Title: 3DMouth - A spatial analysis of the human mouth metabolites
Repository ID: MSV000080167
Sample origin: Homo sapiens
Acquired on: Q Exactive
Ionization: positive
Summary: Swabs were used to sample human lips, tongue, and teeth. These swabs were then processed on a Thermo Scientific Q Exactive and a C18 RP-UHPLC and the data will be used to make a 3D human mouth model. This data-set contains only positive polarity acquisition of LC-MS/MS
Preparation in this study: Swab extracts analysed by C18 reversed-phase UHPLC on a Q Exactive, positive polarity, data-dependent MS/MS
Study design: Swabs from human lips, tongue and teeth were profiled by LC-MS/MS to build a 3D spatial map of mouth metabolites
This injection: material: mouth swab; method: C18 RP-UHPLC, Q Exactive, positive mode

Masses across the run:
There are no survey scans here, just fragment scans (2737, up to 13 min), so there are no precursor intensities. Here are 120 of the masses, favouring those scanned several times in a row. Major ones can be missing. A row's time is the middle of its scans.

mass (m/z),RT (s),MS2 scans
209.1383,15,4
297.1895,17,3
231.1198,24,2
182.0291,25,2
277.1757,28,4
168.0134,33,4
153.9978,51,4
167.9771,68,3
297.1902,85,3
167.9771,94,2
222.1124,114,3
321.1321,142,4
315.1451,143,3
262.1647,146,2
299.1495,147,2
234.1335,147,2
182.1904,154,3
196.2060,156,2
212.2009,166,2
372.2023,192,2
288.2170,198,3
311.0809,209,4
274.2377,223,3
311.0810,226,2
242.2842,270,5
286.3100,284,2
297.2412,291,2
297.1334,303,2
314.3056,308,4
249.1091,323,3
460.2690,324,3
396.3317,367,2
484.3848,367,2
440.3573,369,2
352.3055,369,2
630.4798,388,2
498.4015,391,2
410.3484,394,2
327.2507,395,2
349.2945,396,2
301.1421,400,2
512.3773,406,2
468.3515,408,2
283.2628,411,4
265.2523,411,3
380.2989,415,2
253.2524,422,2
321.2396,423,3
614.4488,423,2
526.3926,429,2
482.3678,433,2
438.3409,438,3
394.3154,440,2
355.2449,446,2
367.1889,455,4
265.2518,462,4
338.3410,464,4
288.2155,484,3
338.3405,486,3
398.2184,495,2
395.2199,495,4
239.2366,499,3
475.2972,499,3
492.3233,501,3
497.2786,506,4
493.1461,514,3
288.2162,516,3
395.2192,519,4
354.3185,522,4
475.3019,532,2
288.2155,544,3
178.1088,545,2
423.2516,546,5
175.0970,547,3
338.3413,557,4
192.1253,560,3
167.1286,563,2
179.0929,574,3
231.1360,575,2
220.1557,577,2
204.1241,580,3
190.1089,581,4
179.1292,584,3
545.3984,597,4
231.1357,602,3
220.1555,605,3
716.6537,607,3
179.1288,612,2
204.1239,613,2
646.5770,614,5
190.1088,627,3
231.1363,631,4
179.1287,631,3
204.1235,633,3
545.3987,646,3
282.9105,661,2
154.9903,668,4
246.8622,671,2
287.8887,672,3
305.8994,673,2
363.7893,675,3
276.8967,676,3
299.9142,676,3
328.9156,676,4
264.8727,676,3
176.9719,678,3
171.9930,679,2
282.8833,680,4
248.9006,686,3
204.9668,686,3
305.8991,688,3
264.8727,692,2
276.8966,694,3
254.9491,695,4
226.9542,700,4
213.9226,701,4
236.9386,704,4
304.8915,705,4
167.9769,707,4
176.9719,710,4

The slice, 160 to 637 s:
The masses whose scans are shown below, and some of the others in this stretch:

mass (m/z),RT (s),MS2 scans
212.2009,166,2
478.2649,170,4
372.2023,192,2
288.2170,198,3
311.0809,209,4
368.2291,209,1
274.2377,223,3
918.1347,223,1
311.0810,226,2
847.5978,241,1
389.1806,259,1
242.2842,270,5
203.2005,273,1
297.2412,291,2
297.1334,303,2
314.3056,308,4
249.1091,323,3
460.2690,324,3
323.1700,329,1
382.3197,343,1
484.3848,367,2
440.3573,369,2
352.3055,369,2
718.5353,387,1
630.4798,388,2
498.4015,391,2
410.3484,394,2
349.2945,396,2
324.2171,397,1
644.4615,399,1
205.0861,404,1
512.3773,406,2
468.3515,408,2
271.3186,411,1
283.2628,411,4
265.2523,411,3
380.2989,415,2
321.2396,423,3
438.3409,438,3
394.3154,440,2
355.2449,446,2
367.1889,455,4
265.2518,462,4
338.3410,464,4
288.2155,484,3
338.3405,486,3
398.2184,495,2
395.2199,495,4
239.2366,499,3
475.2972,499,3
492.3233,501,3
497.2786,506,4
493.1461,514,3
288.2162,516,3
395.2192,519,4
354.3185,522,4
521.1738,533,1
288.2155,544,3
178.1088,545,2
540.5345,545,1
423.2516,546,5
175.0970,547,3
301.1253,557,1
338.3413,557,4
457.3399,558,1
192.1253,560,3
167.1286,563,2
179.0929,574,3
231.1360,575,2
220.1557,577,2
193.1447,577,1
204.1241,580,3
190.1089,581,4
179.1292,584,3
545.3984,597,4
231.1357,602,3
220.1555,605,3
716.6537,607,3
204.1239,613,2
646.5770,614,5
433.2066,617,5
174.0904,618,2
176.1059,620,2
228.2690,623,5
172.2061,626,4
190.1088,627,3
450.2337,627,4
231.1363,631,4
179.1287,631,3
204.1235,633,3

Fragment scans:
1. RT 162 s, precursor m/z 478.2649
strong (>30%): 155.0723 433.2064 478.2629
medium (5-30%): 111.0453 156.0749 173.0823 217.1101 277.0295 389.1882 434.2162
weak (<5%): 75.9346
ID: Ion formula C20H41NNaO10+; adduct and structure open. Another ion of the same compound would help confirm this. Confidence 0.92.

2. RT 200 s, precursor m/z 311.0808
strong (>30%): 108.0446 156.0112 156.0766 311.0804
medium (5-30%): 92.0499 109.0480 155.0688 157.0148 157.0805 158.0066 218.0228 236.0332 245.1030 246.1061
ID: Fragments: 108.0446 C6H6NO+, 92.0499 C6H6N+. [M+H]+, C12H14N4O4S, COc1ncnc(NS(=O)(=O)c2ccc(N)cc2)c1OC, Sulfadoxine [level 2] Ambiguous: Sulfadimethoxine (COc1cc(NS(=O)(=O)c2ccc(N)cc2)nc(OC)n1) fits too. Belongs to Benzene and substituted derivatives.

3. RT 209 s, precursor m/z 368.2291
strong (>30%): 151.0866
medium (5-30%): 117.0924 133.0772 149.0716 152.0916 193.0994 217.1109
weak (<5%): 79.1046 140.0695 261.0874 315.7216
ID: Low-mass fragments fit 133.0772 C8H9N2+, 117.0924 C6H13O2+.

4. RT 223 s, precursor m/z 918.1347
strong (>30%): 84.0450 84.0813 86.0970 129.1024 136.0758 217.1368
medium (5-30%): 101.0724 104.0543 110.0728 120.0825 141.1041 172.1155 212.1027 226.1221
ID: Low-mass fragments fit 101.0724 C4H9N2O+, 86.0970 C5H12N+, 84.0813 C5H10N+, 84.0450 C4H6NO+. Possible markers: 86.0970 (leucine or isoleucine immonium), 84.0813 (lysine or pipecolate immonium), 84.0450 (glutamate or glutamine fragment).

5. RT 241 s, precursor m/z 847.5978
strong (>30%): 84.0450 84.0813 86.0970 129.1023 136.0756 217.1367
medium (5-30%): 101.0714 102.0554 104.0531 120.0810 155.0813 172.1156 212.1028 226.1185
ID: Low-mass fragments fit 120.0810 C8H10N+, 101.0714 C4H9N2O+, 86.0970 C5H12N+, 84.0813 C5H10N+, 84.0450 C4H6NO+. Possible markers: 120.0810 (phenylalanine immonium), 86.0970 (leucine or isoleucine immonium), 84.0813 (lysine or pipecolate immonium).

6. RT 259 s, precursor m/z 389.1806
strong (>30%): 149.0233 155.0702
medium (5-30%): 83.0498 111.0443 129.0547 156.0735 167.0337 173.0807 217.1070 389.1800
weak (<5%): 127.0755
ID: Ion formula C18H29O9+; adduct and structure open. Possibly formed in the source. Confidence 0.91.

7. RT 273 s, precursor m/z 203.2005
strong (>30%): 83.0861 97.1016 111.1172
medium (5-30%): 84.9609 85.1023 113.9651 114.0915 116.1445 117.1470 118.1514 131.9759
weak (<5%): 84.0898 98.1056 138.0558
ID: C12H27O2+; most likely C12H26O2 as [M+H]+. No structure assigned. Confidence 0.98. Likely class: Fatty Acyls.
Chance of each structure for C12H26O2 [M+H]+:
- 1,12-Dodecanediol, OCCCCCCCCCCCCO (0.09)
- 10-methylundecane-1,2-diol, CC(C)CCCCCCCC(O)CO (0.03)
- something else (0.88)

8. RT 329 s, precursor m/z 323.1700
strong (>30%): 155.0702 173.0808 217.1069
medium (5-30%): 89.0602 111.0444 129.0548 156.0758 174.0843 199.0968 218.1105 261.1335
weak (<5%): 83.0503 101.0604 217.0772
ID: Peaks explained: 261.1335 C12H21O6+, 129.0548 C6H9O3+, 111.0444 C6H7O2+. Ion formula C14H27O8+; adduct and structure open.

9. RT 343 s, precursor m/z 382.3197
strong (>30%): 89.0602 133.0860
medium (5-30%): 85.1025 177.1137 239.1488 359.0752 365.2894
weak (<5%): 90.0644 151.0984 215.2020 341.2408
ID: Low-mass fragments fit 89.0602 C4H9O2+, 85.1025 C6H13+. Possible markers: 89.0602 (polyethylene glycol unit).

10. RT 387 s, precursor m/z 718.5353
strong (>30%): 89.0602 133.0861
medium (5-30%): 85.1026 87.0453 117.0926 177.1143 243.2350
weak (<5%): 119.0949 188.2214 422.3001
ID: [M+NH4]+ of C35H72O13; a weak lead is CCCCCCCCCCCOCCOCCOCCOCCOCCOCCOCCOCCOCCOCCOCCOCCO or something close to it. Confidence 0.66. Likely class: Organooxygen compounds.

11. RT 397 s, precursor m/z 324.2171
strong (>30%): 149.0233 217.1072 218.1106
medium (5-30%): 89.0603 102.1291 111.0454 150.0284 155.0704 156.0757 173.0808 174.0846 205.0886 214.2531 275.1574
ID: Fragments: 149.0233 C8H5O3+, 111.0454 C6H7O2+. Tentative composition C18H30NO4+.

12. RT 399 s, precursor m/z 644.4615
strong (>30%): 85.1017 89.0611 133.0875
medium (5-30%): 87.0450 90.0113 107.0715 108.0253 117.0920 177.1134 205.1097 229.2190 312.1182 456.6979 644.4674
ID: Assigned ions: 133.0875 C6H13O3+, 89.0611 C4H9O2+, 85.1017 C6H13+. C31H66NO12+; most likely C31H62O12 as [M+NH4]+. No structure assigned. Confidence 0.93. Likely class: Carboxylic acids and derivatives.
Chance of each structure for C31H62O12 [M+NH4]+:
- CCCCCCCCCCOCCOCCOCCOCCOCCOCCOCCOCCOCCOCCC(=O)O (0.25)
- CCCCCCCCCCOCCOCCOCCOCCOCCOCCOCCOCCOCCOCCOC=O (in silico) (0.04)
- something else (0.71)

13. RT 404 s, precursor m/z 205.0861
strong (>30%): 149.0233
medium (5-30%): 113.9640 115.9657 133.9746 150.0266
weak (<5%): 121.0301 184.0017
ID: Losses from the precursor: C4H8 to 149.0233. Tentative composition C12H13O3+. Possibly formed in the source. Confidence 0.82.

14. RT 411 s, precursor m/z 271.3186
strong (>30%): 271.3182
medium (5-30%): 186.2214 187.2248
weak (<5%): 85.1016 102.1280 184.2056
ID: Not annotated.

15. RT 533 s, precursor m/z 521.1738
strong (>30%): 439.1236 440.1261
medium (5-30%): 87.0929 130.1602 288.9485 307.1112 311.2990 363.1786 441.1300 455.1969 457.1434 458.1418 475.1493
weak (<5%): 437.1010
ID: Low-mass fragments fit 130.1602 C8H20N+, 87.0929 C4H11N2+.

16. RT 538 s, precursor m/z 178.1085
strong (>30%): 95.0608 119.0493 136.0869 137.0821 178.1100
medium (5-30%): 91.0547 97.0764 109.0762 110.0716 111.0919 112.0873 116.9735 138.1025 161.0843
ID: Peaks explained: 137.0821 C6H9N4+, 136.0869 C7H10N3+. Ion formula C8H12N5+; adduct and structure open. Confidence 1.00.

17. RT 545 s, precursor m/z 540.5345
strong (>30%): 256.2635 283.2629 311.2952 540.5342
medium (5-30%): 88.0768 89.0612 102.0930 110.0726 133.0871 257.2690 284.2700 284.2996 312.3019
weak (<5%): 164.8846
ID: Low-mass fragments fit 133.0871 C6H13O3+, 88.0768 C4H10NO+.

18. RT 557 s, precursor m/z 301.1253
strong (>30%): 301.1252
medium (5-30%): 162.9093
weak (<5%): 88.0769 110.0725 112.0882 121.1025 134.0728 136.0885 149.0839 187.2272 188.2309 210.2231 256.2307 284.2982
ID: Low-mass fragments fit 121.1025 C9H13+, 88.0769 C4H10NO+.

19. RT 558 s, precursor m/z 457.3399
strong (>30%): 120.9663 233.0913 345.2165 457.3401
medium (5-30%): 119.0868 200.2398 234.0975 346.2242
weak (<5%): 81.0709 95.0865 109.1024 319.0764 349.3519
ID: Tentative composition C23H45N4O5+. The call may need more than this one scan.

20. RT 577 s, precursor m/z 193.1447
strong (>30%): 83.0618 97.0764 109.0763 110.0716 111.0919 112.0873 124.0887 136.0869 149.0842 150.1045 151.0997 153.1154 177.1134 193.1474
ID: Peaks explained: 136.0869 C7H10N3+, 111.0919 C6H11N2+, 110.0716 C5H8N3+. Tentative composition C10H17N4+. Confidence 0.81.

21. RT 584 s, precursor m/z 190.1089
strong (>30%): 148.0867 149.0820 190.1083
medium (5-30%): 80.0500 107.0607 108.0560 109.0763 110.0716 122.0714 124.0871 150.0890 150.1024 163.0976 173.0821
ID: Losses from the precursor: NH3 to 173.0821, HCN to 163.0976. Peaks explained: 124.0871 C6H10N3+, 108.0560 C5H6N3+, 80.0500 C5H6N+. Ion formula C9H12N5+; adduct and structure open.

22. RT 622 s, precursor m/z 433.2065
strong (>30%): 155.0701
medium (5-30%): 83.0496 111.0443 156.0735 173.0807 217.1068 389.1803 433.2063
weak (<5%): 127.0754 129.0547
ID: Ion formula C20H33O10+; adduct and structure open. Another ion of the same compound would help confirm this.

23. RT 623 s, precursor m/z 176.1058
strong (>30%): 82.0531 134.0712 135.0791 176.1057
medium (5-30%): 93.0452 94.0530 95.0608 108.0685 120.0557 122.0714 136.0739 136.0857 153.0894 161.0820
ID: Low-mass fragments fit 134.0712 C7H8N3+, 122.0714 C6H8N3+, 120.0557 C6H6N3+.

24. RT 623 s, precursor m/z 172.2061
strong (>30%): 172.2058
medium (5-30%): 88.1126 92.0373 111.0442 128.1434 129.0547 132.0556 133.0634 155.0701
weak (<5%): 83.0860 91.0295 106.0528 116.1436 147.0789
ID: Losses from the precursor: C4H8 to 116.1436. Tentative composition C11H26N+. The call may need more than this one scan.

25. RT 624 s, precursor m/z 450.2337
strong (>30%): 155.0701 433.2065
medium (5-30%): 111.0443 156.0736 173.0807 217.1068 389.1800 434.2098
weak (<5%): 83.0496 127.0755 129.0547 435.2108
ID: Losses from the precursor: NH3 to 433.2065. Tentative composition C20H36NO10+. Another ion of the same compound would help confirm this.

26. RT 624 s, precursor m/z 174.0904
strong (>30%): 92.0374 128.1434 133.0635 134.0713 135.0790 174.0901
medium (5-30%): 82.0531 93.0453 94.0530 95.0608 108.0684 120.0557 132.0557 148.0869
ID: Low-mass fragments fit 134.0713 C7H8N3+, 132.0557 C7H6N3+, 120.0557 C6H6N3+.

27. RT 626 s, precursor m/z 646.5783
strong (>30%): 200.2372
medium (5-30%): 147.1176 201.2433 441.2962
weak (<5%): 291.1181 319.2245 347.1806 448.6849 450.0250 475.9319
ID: Tentative composition C41H76NO4+. This scan alone may not settle the call.

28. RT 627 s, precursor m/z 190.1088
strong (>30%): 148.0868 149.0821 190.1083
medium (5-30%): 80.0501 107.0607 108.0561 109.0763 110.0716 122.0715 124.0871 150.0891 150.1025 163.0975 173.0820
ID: Losses from the precursor: NH3 to 173.0820, HCN to 163.0975. Ion formula C9H12N5+; adduct and structure open. This scan alone may not settle the call. Confidence 0.97.

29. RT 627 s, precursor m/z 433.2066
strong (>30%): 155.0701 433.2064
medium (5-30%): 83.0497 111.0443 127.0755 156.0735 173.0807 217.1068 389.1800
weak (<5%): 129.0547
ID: Ion formula C20H33O10+; adduct and structure open. Another ion of the same compound would help confirm this.

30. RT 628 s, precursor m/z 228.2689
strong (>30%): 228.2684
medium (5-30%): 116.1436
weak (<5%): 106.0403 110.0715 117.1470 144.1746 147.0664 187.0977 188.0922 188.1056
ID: Low-mass fragments fit 116.1436 C7H18N+. Candidate ion formulas, none certain: C15H34N+, score 0.28.

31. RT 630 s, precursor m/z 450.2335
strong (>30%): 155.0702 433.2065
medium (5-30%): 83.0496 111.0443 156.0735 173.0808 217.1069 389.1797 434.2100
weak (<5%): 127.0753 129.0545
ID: Losses from the precursor: NH3 to 433.2065. Tentative composition C20H36NO10+. Another ion of the same compound would help confirm this.

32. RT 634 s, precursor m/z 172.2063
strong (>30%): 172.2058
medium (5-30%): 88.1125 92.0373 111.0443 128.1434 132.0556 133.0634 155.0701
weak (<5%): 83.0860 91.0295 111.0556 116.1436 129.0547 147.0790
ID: Losses from the precursor: C4H8 to 116.1436. Tentative composition C11H26N+. The call may need more than this one scan.

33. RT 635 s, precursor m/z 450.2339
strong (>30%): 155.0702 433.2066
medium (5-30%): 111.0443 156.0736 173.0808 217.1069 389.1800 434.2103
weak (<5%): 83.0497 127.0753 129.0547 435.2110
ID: Losses from the precursor: NH3 to 433.2066. Tentative composition C20H36NO10+. Another ion of the same compound would help confirm this.

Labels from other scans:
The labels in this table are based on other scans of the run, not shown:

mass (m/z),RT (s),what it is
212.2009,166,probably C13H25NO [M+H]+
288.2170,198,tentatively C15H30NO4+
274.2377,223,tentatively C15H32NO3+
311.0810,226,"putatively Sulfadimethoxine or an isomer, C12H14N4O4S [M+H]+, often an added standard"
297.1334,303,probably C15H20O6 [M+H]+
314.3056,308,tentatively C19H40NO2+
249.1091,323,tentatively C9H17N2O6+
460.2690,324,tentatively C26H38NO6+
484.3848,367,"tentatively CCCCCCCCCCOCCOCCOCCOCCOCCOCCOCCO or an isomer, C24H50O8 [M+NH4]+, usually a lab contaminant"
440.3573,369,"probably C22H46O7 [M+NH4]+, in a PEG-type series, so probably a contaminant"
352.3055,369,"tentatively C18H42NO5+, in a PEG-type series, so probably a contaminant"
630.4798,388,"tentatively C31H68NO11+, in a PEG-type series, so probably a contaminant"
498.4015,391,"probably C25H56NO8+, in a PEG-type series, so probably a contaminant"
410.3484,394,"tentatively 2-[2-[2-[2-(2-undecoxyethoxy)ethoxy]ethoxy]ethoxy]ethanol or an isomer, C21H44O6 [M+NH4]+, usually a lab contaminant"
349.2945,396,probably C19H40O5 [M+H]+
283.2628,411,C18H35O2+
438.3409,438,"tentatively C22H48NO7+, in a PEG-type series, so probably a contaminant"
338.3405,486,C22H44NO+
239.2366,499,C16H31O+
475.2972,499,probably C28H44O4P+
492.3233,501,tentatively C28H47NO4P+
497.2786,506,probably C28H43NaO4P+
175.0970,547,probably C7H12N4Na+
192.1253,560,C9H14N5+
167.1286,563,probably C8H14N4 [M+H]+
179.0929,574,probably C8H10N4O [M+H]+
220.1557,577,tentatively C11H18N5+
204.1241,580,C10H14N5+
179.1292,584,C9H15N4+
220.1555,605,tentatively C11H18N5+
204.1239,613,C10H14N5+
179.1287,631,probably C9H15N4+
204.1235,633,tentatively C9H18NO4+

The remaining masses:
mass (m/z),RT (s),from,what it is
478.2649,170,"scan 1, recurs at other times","probably C20H41NNaO10+ (perhaps background, or a peak's tail)"
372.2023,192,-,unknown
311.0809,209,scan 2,"putatively Sulfadoxine or an isomer, C12H14N4O4S [M+H]+, often an added standard"
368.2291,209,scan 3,unknown
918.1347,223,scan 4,unknown
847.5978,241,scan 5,unknown
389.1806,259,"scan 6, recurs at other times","probably C18H29O9+ (perhaps background, or a peak's tail)"
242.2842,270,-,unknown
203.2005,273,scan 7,probably C12H26O2 [M+H]+
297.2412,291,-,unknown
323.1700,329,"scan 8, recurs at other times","probably C14H27O8+ (perhaps background, or a peak's tail)"
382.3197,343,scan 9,unknown
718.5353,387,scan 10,"tentatively CCCCCCCCCCCOCCOCCOCCOCCOCCOCCOCCOCCOCCOCCOCCOCCO or an isomer, C35H72O13 [M+NH4]+, usually a lab contaminant"
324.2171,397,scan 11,tentatively C18H30NO4+
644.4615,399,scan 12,probably C31H62O12 [M+NH4]+
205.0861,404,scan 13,tentatively C12H13O3+
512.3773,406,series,"probably an ethoxylated polymer, one of a series 44.026 Da apart in neutral mass"
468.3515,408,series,"probably an ethoxylated polymer, one of a series 44.026 Da apart in neutral mass"
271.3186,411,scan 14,unknown
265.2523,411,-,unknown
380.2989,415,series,"probably an ethoxylated polymer, one of a series 44.026 Da apart in neutral mass"
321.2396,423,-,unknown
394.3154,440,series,"probably an ethoxylated polymer, one of a series 44.026 Da apart in neutral mass"
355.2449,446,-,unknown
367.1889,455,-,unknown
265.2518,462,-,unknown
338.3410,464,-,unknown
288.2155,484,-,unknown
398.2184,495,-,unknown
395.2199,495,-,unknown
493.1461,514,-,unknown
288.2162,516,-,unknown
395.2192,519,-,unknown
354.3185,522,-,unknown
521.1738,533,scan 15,unknown
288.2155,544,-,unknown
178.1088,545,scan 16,C8H12N5+
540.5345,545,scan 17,unknown
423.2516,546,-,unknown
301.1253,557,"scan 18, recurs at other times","unknown (perhaps background, or a peak's tail)"
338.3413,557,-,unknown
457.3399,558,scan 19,tentatively C23H45N4O5+
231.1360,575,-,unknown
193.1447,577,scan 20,tentatively C10H17N4+
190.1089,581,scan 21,probably C9H12N5+
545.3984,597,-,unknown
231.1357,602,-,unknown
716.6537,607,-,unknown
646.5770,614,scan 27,tentatively C41H76NO4+
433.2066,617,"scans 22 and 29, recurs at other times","probably C20H33O10+ (perhaps background, or a peak's tail)"
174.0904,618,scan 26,unknown
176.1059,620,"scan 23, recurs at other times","unknown (perhaps background, or a peak's tail)"
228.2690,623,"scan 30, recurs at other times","unknown (perhaps background, or a peak's tail)"
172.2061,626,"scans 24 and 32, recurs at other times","tentatively C11H26N+ (perhaps background, or a peak's tail)"
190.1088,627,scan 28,probably C9H12N5+
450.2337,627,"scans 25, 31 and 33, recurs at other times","tentatively C20H36NO10+ (perhaps background, or a peak's tail)"
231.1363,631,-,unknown